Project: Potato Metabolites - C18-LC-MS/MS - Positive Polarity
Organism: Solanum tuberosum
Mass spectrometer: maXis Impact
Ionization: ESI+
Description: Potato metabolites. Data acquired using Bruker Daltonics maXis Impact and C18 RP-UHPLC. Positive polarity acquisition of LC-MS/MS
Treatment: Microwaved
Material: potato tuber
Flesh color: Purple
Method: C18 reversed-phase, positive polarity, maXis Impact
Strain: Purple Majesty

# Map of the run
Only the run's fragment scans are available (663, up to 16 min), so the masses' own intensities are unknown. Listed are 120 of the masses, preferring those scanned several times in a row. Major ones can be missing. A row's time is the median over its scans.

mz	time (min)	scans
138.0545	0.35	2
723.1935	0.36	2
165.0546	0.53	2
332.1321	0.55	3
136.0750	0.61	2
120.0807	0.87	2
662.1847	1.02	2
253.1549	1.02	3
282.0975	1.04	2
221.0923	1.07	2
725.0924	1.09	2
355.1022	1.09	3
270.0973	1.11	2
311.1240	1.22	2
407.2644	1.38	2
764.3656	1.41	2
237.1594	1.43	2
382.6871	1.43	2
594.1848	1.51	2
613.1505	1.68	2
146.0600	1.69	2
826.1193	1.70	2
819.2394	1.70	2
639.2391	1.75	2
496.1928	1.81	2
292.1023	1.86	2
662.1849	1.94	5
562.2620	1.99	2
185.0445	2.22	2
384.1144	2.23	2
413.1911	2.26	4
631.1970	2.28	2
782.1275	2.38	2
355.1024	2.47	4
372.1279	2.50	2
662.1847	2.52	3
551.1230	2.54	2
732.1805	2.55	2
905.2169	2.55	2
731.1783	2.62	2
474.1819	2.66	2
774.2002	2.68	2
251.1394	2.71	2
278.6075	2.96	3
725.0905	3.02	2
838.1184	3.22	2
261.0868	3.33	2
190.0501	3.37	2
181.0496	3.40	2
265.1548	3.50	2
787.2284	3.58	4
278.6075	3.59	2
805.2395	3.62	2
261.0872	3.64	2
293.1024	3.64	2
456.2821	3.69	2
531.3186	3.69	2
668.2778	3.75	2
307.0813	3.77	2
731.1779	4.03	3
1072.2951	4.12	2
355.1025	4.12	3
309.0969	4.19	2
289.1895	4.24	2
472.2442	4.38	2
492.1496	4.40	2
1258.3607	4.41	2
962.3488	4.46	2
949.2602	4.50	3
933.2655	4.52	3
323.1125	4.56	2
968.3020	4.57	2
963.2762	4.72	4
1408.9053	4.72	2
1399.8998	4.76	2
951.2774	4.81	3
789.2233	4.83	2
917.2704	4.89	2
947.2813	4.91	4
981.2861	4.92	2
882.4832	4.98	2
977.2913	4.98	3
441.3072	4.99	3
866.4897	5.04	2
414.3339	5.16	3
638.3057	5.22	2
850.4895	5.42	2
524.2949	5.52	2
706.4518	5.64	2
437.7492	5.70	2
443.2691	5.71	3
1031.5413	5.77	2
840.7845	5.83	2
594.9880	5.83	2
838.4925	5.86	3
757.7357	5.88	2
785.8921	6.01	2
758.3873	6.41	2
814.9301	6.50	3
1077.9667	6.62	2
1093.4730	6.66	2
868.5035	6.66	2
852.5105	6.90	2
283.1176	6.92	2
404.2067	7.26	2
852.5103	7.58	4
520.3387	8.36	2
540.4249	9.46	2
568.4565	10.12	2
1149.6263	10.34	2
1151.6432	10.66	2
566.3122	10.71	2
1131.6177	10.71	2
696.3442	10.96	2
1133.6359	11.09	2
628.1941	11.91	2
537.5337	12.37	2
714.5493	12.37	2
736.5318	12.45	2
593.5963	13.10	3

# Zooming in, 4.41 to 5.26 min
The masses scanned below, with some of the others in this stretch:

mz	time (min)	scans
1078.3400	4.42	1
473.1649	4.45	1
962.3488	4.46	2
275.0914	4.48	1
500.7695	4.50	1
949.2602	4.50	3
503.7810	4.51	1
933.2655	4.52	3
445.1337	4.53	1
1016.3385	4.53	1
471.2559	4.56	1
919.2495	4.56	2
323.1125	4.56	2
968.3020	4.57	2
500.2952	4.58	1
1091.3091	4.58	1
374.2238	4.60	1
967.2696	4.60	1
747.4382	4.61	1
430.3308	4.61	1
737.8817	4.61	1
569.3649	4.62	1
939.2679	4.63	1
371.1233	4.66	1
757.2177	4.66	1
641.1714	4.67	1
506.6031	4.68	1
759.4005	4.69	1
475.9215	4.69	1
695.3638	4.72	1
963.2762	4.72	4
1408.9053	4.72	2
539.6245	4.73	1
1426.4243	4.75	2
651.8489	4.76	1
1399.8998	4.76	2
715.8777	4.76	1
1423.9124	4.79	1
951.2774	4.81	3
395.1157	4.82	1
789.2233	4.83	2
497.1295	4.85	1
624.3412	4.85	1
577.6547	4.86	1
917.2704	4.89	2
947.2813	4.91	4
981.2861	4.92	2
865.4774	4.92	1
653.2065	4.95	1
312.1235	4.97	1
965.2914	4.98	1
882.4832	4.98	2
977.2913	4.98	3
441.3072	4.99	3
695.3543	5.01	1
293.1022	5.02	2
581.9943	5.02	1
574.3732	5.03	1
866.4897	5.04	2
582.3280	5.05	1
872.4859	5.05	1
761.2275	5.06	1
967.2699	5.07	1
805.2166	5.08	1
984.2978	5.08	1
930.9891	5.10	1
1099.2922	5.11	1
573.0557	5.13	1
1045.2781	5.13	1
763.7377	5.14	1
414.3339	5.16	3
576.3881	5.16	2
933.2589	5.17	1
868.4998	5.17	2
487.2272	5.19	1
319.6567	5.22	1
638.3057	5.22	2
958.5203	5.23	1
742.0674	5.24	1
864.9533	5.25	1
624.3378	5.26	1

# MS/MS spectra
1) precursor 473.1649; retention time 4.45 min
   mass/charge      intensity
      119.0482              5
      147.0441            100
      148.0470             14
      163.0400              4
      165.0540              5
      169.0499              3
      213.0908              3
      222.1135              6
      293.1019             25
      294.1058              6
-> Likely formula C21H28O12 ([M+H]+, ion C21H29O12+).
Peak assignments: 119.0482 C8H7O+ | 147.0441 C9H7O2+ | 165.0540 C9H9O3+ | 293.1019 C15H17O6+
Chance of each structure for C21H28O12 [M+H]+: CC1OC(OCC2OC(O)C(O)C(O)C2O)C(O)C(O)C1OC(=O)C=Cc1ccc(O)cc1 (in silico): 10% | CC1OC(OCC2OC(O)C(O)C(O)C2O)C(OC(=O)C=Cc2ccc(O)cc2)C(O)C1O (in silico): 5% | not listed: 85%

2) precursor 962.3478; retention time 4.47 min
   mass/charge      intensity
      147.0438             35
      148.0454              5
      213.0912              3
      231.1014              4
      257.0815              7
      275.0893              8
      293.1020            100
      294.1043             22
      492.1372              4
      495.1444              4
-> Appears at about the same time as scan 1, and together they fit one molecule, C21H28O12, as [M+H]+ there and [2M+NH4]+ here. So this ion is probably C42H60NO24+.
Peak assignments: 147.0438 C9H7O2+ | 257.0815 C15H13O4+ | 275.0893 C15H15O5+ | 293.1020 C15H17O6+ | 495.1444 C30H23O7+

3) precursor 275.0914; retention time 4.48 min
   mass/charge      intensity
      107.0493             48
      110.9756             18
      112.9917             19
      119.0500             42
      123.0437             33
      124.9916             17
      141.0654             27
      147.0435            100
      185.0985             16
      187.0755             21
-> The ion is C15H15O5+.
Peak assignments: 107.0493 C7H7O+ | 119.0500 C8H7O+ | 123.0437 C7H7O2+ | 147.0435 C9H7O2+ | 187.0755 C12H11O2+

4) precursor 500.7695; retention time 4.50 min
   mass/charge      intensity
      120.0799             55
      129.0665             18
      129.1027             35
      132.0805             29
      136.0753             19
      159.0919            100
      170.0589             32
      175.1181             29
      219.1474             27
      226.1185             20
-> Fragments with one fitting formula: 132.0805 C9H10N+.

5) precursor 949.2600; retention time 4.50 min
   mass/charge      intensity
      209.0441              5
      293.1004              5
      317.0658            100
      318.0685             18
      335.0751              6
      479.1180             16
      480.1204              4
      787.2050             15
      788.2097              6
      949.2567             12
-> Tentatively COc1cc(-c2[o+]c3cc(O)cc(OC4OC(CO)C(O)C(O)C4O)c3cc2OC2OC(COC3OC(C)C(OC(=O)C=Cc4ccc(O)c(O)c4)C(O)C3O)C(O)C(O)C2O)cc(O)c1O or a related isomer (C43H49O24, [M]+). Likely class: Flavonoids.
Peak assignments: 209.0441 C10H9O5+ | 293.1004 C15H17O6+ | 317.0658 C16H13O7+ | 335.0751 C16H15O8+ | 479.1180 C22H23O12+ | 787.2050 C37H39O19+ | 949.2567 C43H49O24+ precursor
Chance of each structure for C43H49O24 [M]+: COc1cc(-c2[o+]c3cc(O)cc(OC4OC(CO)C(O)C(O)C4O)c3cc2OC2OC(COC3OC(C)C(OC(=O)C=Cc4ccc(O)c(O)c4)C(O)C3O)C(O)C(O)C2O)cc(O)c1O: 38% | COc1cc(-c2[o+]c3cc(O)cc(OC4OC(CO)C(O)C(O)C4O)c3cc2OC2OC(COC3OC(C)C(O)C(O)C3O)C(O)C(OC(=O)C=Cc3ccc(O)c(O)c3)C2O)cc(O)c1O: 6% | not listed: 56%

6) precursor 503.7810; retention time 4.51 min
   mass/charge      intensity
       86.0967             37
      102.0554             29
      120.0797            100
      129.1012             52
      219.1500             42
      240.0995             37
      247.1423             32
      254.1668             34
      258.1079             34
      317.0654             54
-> Fragments with one fitting formula: 102.0554 C4H8NO2+, 86.0967 C5H12N+.

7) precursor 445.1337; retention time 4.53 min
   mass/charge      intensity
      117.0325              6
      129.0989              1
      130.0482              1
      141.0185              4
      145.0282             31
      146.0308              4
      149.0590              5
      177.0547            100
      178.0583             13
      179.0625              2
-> Likely formula C19H24O12 ([M+H]+, ion C19H25O12+). Likely class: Organooxygen compounds.
Peak assignments: 117.0325 C8H5O+ | 141.0185 C6H5O4+ | 145.0282 C9H5O2+ | 149.0590 C9H9O2+ | 177.0547 C10H9O3+

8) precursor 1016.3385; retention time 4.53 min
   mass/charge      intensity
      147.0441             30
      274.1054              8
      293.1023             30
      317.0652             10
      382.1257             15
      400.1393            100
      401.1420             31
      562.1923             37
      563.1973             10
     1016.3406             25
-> Best ion formula, uncertain: C48H58NO23+. Likely class: Flavonoids.
Peak assignments: 147.0441 C9H7O2+ | 274.1054 C15H16NO4+ | 293.1023 C15H17O6+ | 317.0652 C16H13O7+ | 400.1393 C21H22NO7+ | 562.1923 C27H32NO12+ | 1016.3406 C48H58NO23+ precursor

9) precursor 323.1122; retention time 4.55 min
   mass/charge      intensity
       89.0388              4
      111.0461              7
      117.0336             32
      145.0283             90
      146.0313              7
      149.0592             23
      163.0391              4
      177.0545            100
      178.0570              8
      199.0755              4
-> Tentatively COc1cc(C=CC(=O)OC2C(C)OC(O)C(O)C2O)ccc1O or a related isomer (C16H20O8, [M+H-H2O]+). Likely class: Cinnamic acids and derivatives.
Peak assignments: 89.0388 C7H5+ | 117.0336 C8H5O+ | 145.0283 C9H5O2+ | 149.0592 C9H9O2+ | 163.0391 C9H7O3+ | 177.0545 C10H9O3+ | 199.0755 C13H11O2+
Chance of each structure for C16H20O8 [M+H-H2O]+: COc1cc(C=CC(=O)OC2C(C)OC(O)C(O)C2O)ccc1O: 40% | COc1cc(C=CC(=O)OC2C(O)C(C)OC(O)C2O)ccc1O: 6% | COc1cc(C=CC(=O)OC2C(O)OC(C)C(O)C2O)ccc1O: 6% | not listed: 48%

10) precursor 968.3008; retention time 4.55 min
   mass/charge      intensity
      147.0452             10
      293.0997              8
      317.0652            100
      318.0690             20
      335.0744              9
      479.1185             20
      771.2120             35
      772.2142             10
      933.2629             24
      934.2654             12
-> Best ion formula, uncertain: C43H54NO24+.
Peak assignments: 147.0452 C9H7O2+ | 293.0997 C15H17O6+ | 317.0652 C16H13O7+ | 335.0744 C16H15O8+ | 479.1185 C22H23O12+ | 933.2629 C43H49O23+ | 934.2654 C42H48NO23+

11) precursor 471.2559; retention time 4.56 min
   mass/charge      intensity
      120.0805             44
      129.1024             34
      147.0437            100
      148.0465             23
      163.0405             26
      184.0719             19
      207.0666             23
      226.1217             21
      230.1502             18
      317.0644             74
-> Fragments with one fitting formula: 120.0805 C8H10N+.

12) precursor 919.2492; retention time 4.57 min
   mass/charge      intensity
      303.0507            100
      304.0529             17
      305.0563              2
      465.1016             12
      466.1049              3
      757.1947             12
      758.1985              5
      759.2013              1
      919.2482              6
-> Tentatively Delphinidin-3-coumaroyl rutinoside-5-glucoside, CC1OC(OCC2OC(Oc3cc4c(OC5OC(CO)C(O)C(O)C5O)cc(O)cc4[o+]c3-c3cc(O)c(O)c(O)c3)C(O)C(O)C2O)C(O)C(O)C1OC(=O)C=Cc1ccc(O)cc1 or a related isomer (C42H47O23, [M]+). Likely class: Flavonoids.
Peak assignments: 303.0507 C15H11O7+ | 465.1016 C21H21O12+ | 757.1947 C36H37O18+ | 919.2482 C42H47O23+ precursor

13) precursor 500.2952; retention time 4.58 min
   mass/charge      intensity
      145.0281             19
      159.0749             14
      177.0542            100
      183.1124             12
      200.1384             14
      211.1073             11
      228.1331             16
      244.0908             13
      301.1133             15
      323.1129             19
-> No confident match or formula.

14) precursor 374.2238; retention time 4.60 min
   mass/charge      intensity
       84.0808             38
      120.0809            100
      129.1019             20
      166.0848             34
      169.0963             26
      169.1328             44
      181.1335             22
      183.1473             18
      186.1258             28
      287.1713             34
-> Fragments with one fitting formula: 120.0809 C8H10N+, 84.0808 C5H10N+.

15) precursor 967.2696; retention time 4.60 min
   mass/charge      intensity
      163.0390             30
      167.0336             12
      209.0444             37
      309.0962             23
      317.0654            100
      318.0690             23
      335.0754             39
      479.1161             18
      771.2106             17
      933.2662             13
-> Likely formula C43H50O25 ([M+H]+, ion C43H51O25+).
Peak assignments: 163.0390 C9H7O3+ | 167.0336 C8H7O4+ | 209.0444 C10H9O5+ | 309.0962 C15H17O7+ | 317.0654 C16H13O7+ | 335.0754 C16H15O8+ | 479.1161 C22H23O12+ | 771.2106 C37H39O18+

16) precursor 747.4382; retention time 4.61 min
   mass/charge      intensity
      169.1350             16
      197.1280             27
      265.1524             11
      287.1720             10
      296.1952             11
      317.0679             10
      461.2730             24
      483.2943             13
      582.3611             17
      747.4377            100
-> Likely formula C36H58N8O9 ([M+H]+, ion C36H59N8O9+). Likely class: Carboxylic acids and derivatives.
Peak assignments: 197.1280 C10H17N2O2+ | 747.4377 C36H59N8O9+ precursor

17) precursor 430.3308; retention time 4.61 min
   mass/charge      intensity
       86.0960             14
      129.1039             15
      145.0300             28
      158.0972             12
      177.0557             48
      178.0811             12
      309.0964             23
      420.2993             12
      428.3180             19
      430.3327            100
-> Best ion formula, uncertain: C27H44NO3+.

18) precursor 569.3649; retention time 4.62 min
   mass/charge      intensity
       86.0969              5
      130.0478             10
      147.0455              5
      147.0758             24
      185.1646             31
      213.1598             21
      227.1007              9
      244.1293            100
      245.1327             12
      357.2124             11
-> Likely formula C27H48N6O7 ([M+H]+, ion C27H49N6O7+). Likely class: Polypeptides.
Peak assignments: 86.0969 C5H12N+ | 147.0758 C5H11N2O3+ | 185.1646 C10H21N2O+ | 213.1598 C11H21N2O2+ | 244.1293 C10H18N3O4+ | 357.2124 C16H29N4O5+

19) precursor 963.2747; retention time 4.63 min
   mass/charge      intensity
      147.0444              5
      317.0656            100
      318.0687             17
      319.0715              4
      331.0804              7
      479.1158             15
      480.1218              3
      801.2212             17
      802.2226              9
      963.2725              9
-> Tentatively COc1cc(C=CC(=O)OC2C(C)OC(OCC3OC(Oc4cc5c(OC6OC(CO)C(O)C(O)C6O)cc(O)cc5[o+]c4-c4cc(O)c(O)c(OC)c4)C(O)C(O)C3O)C(O)C2O)ccc1O or a related isomer (C44H51O24, [M]+). Likely class: Flavonoids.
Peak assignments: 147.0444 C9H7O2+ | 317.0656 C16H13O7+ | 331.0804 C17H15O7+ | 801.2212 C38H41O19+ | 963.2725 C44H51O24+ precursor
Chance of each structure for C44H51O24 [M]+: COc1cc(C=CC(=O)OC2C(C)OC(OCC3OC(Oc4cc5c(OC6OC(CO)C(O)C(O)C6O)cc(O)cc5[o+]c4-c4cc(O)c(O)c(OC)c4)C(O)C(O)C3O)C(O)C2O)ccc1O: 33% | COc1ccc(C=CC(=O)OC2C(C)OC(OCC3OC(Oc4cc5c(OC6OC(CO)C(O)C(O)C6O)cc(O)cc5[o+]c4-c4cc(O)c(O)c(OC)c4)C(O)C(O)C3O)C(O)C2O)cc1O: 4% | COc1cc(C=CC(=O)OC2C(O)C(C)OC(OC3C(CO)OC(Oc4cc5c(OC6OC(CO)C(O)C(O)C6O)cc(O)cc5[o+]c4-c4cc(O)c(O)c(OC)c4)C(O)C3O)C2O)ccc1O: 4% | not listed: 59%

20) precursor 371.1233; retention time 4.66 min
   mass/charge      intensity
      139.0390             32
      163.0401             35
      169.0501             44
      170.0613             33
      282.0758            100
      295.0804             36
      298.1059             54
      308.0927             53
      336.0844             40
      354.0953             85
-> Best ion formula, uncertain: C19H19N2O6+.
Peak assignments: 139.0390 C7H7O3+ | 163.0401 C9H7O3+ | 169.0501 C8H9O4+ | 170.0613 C11H8NO+ | 282.0758 C16H12NO4+ | 298.1059 C17H16NO4+ | 308.0927 C18H14NO4+ | 336.0844 C19H14NO5+ | 354.0953 C19H16NO6+

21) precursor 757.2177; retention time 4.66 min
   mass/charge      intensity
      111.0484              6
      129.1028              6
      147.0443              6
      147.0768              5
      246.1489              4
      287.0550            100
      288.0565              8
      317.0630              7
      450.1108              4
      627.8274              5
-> The ion is C33H41O20+. Likely class: Flavonoids.
Peak assignments: 147.0443 C9H7O2+ | 287.0550 C15H11O6+ | 317.0630 C16H13O7+

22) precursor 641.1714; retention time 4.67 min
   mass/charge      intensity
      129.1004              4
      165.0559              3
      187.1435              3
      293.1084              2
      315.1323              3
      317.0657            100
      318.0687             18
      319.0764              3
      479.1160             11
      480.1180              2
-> The ion is C28H33O17+. Likely class: Flavonoids.
Peak assignments: 317.0657 C16H13O7+ | 479.1160 C22H23O12+

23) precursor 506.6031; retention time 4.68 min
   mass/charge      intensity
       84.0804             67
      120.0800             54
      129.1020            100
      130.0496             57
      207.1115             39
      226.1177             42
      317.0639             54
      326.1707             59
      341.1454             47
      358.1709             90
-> Fragments with one fitting formula: 130.0496 C5H8NO3+, 84.0804 C5H10N+.

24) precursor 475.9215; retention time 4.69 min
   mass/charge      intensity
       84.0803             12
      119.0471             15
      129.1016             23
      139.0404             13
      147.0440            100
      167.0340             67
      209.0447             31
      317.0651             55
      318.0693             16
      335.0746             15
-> Fragments with one fitting formula: 84.0803 C5H10N+.

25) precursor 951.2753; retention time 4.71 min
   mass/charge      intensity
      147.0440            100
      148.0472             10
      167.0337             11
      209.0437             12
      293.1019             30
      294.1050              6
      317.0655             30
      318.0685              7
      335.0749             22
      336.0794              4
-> Likely formula C43H50O24 ([M+H]+, ion C43H51O24+). Likely class: Flavonoids.
Peak assignments: 147.0440 C9H7O2+ | 167.0337 C8H7O4+ | 209.0437 C10H9O5+ | 293.1019 C15H17O6+ | 317.0655 C16H13O7+ | 335.0749 C16H15O8+

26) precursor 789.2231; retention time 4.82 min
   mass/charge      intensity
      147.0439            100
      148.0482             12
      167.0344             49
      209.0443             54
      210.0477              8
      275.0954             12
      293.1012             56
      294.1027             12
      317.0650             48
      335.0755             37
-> Likely formula C37H40O19 ([M+H]+, ion C37H41O19+). Likely class: Flavonoids.
Peak assignments: 147.0439 C9H7O2+ | 167.0344 C8H7O4+ | 209.0443 C10H9O5+ | 275.0954 C8H19O10+ | 293.1012 C15H17O6+ | 317.0650 C16H13O7+ | 335.0755 C16H15O8+

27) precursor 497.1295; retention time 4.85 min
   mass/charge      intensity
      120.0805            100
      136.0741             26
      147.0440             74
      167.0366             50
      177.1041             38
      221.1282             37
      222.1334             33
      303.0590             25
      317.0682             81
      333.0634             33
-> Losses from the precursor: C6H12O6 to 317.0682. Fragments with one fitting formula: 120.0805 C8H10N+.

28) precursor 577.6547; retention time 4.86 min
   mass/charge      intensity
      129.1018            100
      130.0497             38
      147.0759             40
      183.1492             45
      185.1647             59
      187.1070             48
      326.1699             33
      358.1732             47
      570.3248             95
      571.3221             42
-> Fragments with one fitting formula: 130.0497 C5H8NO3+.

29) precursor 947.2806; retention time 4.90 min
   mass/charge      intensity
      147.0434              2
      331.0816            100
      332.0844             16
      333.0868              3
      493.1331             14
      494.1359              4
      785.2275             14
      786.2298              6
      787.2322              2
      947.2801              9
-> The ion is C44H51O23+. Likely class: Flavonoids.
Peak assignments: 331.0816 C17H15O7+ | 493.1331 C23H25O12+ | 785.2275 C38H41O18+ | 947.2801 C44H51O23+ precursor

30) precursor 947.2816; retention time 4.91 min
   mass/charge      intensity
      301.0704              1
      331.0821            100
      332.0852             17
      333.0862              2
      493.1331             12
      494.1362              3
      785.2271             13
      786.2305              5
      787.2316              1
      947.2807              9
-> Tentatively Malvidin-3-(p-coumaroyl)-rutinoside-5-glucoside, COc1cc(-c2[o+]c3cc(O)cc(OC4OC(CO)C(O)C(O)C4O)c3cc2OC2OC(COC3OC(C)C(OC(=O)C=Cc4ccc(O)cc4)C(O)C3O)C(O)C(O)C2O)cc(OC)c1O or a related isomer (C44H51O23, [M]+). Likely class: Flavonoids.
Peak assignments: 331.0821 C17H15O7+ | 493.1331 C23H25O12+ | 785.2271 C38H41O18+ | 947.2807 C44H51O23+ precursor

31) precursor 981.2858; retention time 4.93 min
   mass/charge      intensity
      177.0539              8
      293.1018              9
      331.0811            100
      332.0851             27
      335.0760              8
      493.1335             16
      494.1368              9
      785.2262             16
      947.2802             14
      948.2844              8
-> Best ion formula, uncertain: C44H53O25+.
Peak assignments: 177.0539 C10H9O3+ | 293.1018 C15H17O6+ | 331.0811 C17H15O7+ | 335.0760 C16H15O8+ | 493.1335 C23H25O12+ | 785.2262 C38H41O18+

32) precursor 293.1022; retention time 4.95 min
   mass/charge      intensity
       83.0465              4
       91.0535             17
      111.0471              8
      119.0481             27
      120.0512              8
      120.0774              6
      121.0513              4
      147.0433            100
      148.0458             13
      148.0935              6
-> Likely formula C15H16O6 ([M+H]+, ion C15H17O6+). A better scan would help confirm this.
Peak assignments: 91.0535 C7H7+ | 119.0481 C8H7O+ | 147.0433 C9H7O2+

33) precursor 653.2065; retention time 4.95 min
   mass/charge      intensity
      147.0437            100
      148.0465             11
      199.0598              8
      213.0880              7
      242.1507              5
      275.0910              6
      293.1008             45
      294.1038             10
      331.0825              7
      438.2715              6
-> Likely formula C30H36O16 ([M+H]+, ion C30H37O16+).
Peak assignments: 147.0437 C9H7O2+ | 199.0598 C9H11O5+ | 275.0910 C15H15O5+ | 293.1008 C15H17O6+ | 331.0825 C17H15O7+

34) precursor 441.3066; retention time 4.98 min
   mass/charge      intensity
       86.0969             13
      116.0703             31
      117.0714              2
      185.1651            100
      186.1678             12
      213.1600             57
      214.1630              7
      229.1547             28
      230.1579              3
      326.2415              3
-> Likely formula C22H40N4O5 ([M+H]+, ion C22H41N4O5+).
Peak assignments: 86.0969 C5H12N+ | 116.0703 C5H10NO2+ | 185.1651 C10H21N2O+ | 213.1600 C11H21N2O2+ | 229.1547 C11H21N2O3+

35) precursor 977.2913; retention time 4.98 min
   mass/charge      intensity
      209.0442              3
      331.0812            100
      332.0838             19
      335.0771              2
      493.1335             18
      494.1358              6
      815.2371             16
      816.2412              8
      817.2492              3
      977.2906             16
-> Tentatively COc1cc(C=CC(=O)OC2C(C)OC(OCC3OC(Oc4cc5c(OC6OC(CO)C(O)C(O)C6O)cc(O)cc5[o+]c4-c4cc(OC)c(O)c(OC)c4)C(O)C(O)C3O)C(O)C2O)ccc1O or a related isomer (C45H53O24, [M]+). Likely class: Flavonoids.
Peak assignments: 331.0812 C17H15O7+ | 493.1335 C23H25O12+ | 815.2371 C39H43O19+ | 977.2906 C45H53O24+ precursor

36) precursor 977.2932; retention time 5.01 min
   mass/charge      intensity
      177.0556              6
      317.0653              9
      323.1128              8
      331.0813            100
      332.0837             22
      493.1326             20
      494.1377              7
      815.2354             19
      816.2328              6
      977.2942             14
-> Tentatively COc1cc(C=CC(=O)OC2C(C)OC(OCC3OC(Oc4cc5c(OC6OC(CO)C(O)C(O)C6O)cc(O)cc5[o+]c4-c4cc(OC)c(O)c(OC)c4)C(O)C(O)C3O)C(O)C2O)ccc1O or a related isomer (C45H53O24, [M]+). Likely class: Flavonoids.
Peak assignments: 177.0556 C10H9O3+ | 317.0653 C16H13O7+ | 323.1128 C16H19O7+ | 331.0813 C17H15O7+ | 493.1326 C23H25O12+ | 815.2354 C39H43O19+ | 977.2942 C45H53O24+ precursor

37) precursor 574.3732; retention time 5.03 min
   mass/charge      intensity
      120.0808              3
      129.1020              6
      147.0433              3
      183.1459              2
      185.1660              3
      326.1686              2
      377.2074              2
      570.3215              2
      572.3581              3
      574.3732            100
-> Fragments with one fitting formula: 120.0808 C8H10N+.

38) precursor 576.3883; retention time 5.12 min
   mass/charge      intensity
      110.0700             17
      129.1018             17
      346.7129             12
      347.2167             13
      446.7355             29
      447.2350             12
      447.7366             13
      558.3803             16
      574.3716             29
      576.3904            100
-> Unassigned.

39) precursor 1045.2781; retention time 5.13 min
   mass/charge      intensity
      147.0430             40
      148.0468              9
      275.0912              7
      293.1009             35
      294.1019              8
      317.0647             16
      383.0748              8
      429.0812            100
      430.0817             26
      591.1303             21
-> The ion is C48H53O26+. Likely class: Flavonoids.
Peak assignments: 147.0430 C9H7O2+ | 275.0912 C15H15O5+ | 293.1009 C15H17O6+ | 317.0647 C16H13O7+ | 383.0748 C20H15O8+ | 429.0812 C21H17O10+

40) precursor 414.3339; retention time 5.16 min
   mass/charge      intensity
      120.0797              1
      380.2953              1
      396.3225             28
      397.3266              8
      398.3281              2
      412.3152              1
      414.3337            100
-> The ion is C27H44NO2+. A better scan would help confirm this.
Peak assignments: 396.3225 C27H42NO+ | 414.3337 C27H44NO2+ precursor
Chance of each structure for C27H43NO2 [M+H]+: Ebeiedinone, CC1CCC2C(C)C3CCC4C(CC5C4CC(=O)C4CC(O)CCC45C)C3CN2C1: 12% | not listed: 88%

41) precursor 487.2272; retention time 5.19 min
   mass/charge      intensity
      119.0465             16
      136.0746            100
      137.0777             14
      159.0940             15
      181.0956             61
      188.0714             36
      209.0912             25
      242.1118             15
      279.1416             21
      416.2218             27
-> Unknown.

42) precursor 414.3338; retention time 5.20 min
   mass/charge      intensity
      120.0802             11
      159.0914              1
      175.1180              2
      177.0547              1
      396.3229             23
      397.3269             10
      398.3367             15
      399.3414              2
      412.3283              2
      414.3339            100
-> The ion is C27H44NO2+. A better scan would help confirm this.
Peak assignments: 120.0802 C8H10N+ | 396.3229 C27H42NO+
Chance of each structure for C27H43NO2 [M+H]+: CC1CCC2N(C1)CC1C3CC4C(CC=C5CC(O)CCC54C)C3CCC1C2(C)O: 11% | not listed: 89%

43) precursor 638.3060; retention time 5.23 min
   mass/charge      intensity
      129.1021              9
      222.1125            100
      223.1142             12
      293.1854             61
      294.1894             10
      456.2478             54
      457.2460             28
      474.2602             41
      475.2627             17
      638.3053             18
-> [M+H]+ of C34H43N3O9; best candidate, uncertain: O=C(CCc1ccc(O)c(O)c1)NCCCCN(CCCNC(=O)CCc1ccc(O)c(O)c1)C(=O)CCc1ccc(O)c(O)c1. Likely class: Phenols.
Peak assignments: 129.1021 C6H13N2O+ | 222.1125 C12H16NO3+ | 293.1854 C16H25N2O3+ | 456.2478 C25H34N3O5+ | 638.3053 C34H44N3O9+ precursor
Chance of each structure for C34H43N3O9 [M+H]+: O=C(CCc1ccc(O)c(O)c1)NCCCCN(CCCNC(=O)CCc1ccc(O)c(O)c1)C(=O)CCc1ccc(O)c(O)c1: 57% | not listed: 43%

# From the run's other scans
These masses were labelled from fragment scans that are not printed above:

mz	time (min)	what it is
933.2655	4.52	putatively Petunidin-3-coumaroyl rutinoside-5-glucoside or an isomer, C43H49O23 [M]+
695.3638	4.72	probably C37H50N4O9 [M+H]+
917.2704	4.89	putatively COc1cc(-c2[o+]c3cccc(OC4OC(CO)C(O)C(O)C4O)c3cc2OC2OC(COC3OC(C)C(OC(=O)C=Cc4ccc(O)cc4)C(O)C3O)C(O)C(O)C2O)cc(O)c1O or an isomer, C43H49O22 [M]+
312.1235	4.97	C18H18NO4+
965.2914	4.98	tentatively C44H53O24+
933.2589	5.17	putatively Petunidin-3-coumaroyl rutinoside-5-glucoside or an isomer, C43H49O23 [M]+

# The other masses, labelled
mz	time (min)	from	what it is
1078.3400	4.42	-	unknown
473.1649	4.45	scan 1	probably C21H28O12 [M+H]+
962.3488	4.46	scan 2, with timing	probably [2M+NH4]+ of the molecule that gives 473.1649 (C21H28O12)
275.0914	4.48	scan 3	C15H15O5+
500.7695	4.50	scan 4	unknown
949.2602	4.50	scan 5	tentatively COc1cc(-c2[o+]c3cc(O)cc(OC4OC(CO)C(O)C(O)C4O)c3cc2OC2OC(COC3OC(C)C(OC(=O)C=Cc4ccc(O)c(O)c4)C(O)C3O)C(O)C(O)C2O)cc(O)c1O or an isomer, C43H49O24 [M]+
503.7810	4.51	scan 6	unknown
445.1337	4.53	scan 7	probably C19H24O12 [M+H]+
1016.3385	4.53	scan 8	tentatively C48H58NO23+
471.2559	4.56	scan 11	unknown
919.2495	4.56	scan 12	tentatively Delphinidin-3-coumaroyl rutinoside-5-glucoside or an isomer, C42H47O23 [M]+
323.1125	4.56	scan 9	tentatively COc1cc(C=CC(=O)OC2C(C)OC(O)C(O)C2O)ccc1O or an isomer, C16H20O8 [M+H-H2O]+
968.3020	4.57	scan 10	tentatively C43H54NO24+
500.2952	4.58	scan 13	unknown
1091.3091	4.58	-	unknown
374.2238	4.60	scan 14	unknown
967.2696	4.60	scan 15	probably C43H50O25 [M+H]+
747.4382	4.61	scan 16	probably C36H58N8O9 [M+H]+
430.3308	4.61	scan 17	tentatively C27H44NO3+
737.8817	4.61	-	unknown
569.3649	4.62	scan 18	probably C27H48N6O7 [M+H]+
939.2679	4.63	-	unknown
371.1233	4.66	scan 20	tentatively C19H19N2O6+
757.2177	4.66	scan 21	C33H41O20+
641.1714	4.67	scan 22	C28H33O17+
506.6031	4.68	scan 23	unknown
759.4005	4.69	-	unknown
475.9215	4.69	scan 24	unknown
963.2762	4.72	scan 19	tentatively COc1cc(C=CC(=O)OC2C(C)OC(OCC3OC(Oc4cc5c(OC6OC(CO)C(O)C(O)C6O)cc(O)cc5[o+]c4-c4cc(O)c(O)c(OC)c4)C(O)C(O)C3O)C(O)C2O)ccc1O or an isomer, C44H51O24 [M]+
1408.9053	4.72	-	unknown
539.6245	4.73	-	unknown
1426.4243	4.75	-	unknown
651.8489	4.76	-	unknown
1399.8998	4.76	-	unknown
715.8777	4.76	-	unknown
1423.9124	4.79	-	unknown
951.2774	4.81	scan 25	probably C43H50O24 [M+H]+
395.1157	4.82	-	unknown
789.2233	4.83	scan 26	probably C37H40O19 [M+H]+
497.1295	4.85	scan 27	unknown
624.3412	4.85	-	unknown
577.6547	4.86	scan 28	unknown
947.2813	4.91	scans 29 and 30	tentatively Malvidin-3-(p-coumaroyl)-rutinoside-5-glucoside or an isomer, C44H51O23 [M]+
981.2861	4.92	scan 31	tentatively C44H53O25+
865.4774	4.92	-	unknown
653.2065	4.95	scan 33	probably C30H36O16 [M+H]+
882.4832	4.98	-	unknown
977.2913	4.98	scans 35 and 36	tentatively COc1cc(C=CC(=O)OC2C(C)OC(OCC3OC(Oc4cc5c(OC6OC(CO)C(O)C(O)C6O)cc(O)cc5[o+]c4-c4cc(OC)c(O)c(OC)c4)C(O)C(O)C3O)C(O)C2O)ccc1O or an isomer, C45H53O24 [M]+
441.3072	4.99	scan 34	probably C22H40N4O5 [M+H]+
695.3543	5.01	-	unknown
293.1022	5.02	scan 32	probably C15H16O6 [M+H]+
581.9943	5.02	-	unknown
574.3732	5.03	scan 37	unknown
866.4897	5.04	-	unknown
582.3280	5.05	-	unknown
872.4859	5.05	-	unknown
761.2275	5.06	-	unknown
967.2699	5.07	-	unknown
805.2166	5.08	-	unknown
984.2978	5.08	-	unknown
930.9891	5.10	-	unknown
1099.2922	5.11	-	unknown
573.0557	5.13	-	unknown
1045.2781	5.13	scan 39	C48H53O26+
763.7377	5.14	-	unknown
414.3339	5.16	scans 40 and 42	probably C27H44NO2+
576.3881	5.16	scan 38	unknown
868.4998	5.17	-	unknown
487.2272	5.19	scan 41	unknown
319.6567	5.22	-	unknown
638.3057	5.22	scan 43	tentatively O=C(CCc1ccc(O)c(O)c1)NCCCCN(CCCNC(=O)CCc1ccc(O)c(O)c1)C(=O)CCc1ccc(O)c(O)c1, C34H43N3O9 [M+H]+
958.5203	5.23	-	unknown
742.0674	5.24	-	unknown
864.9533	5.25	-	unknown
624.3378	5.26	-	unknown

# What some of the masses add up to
- At 4.45 min, 2 masses probably come from one molecule, C21H28O12: 473.1649 [M+H]+ and 962.3488 [2M+NH4]+.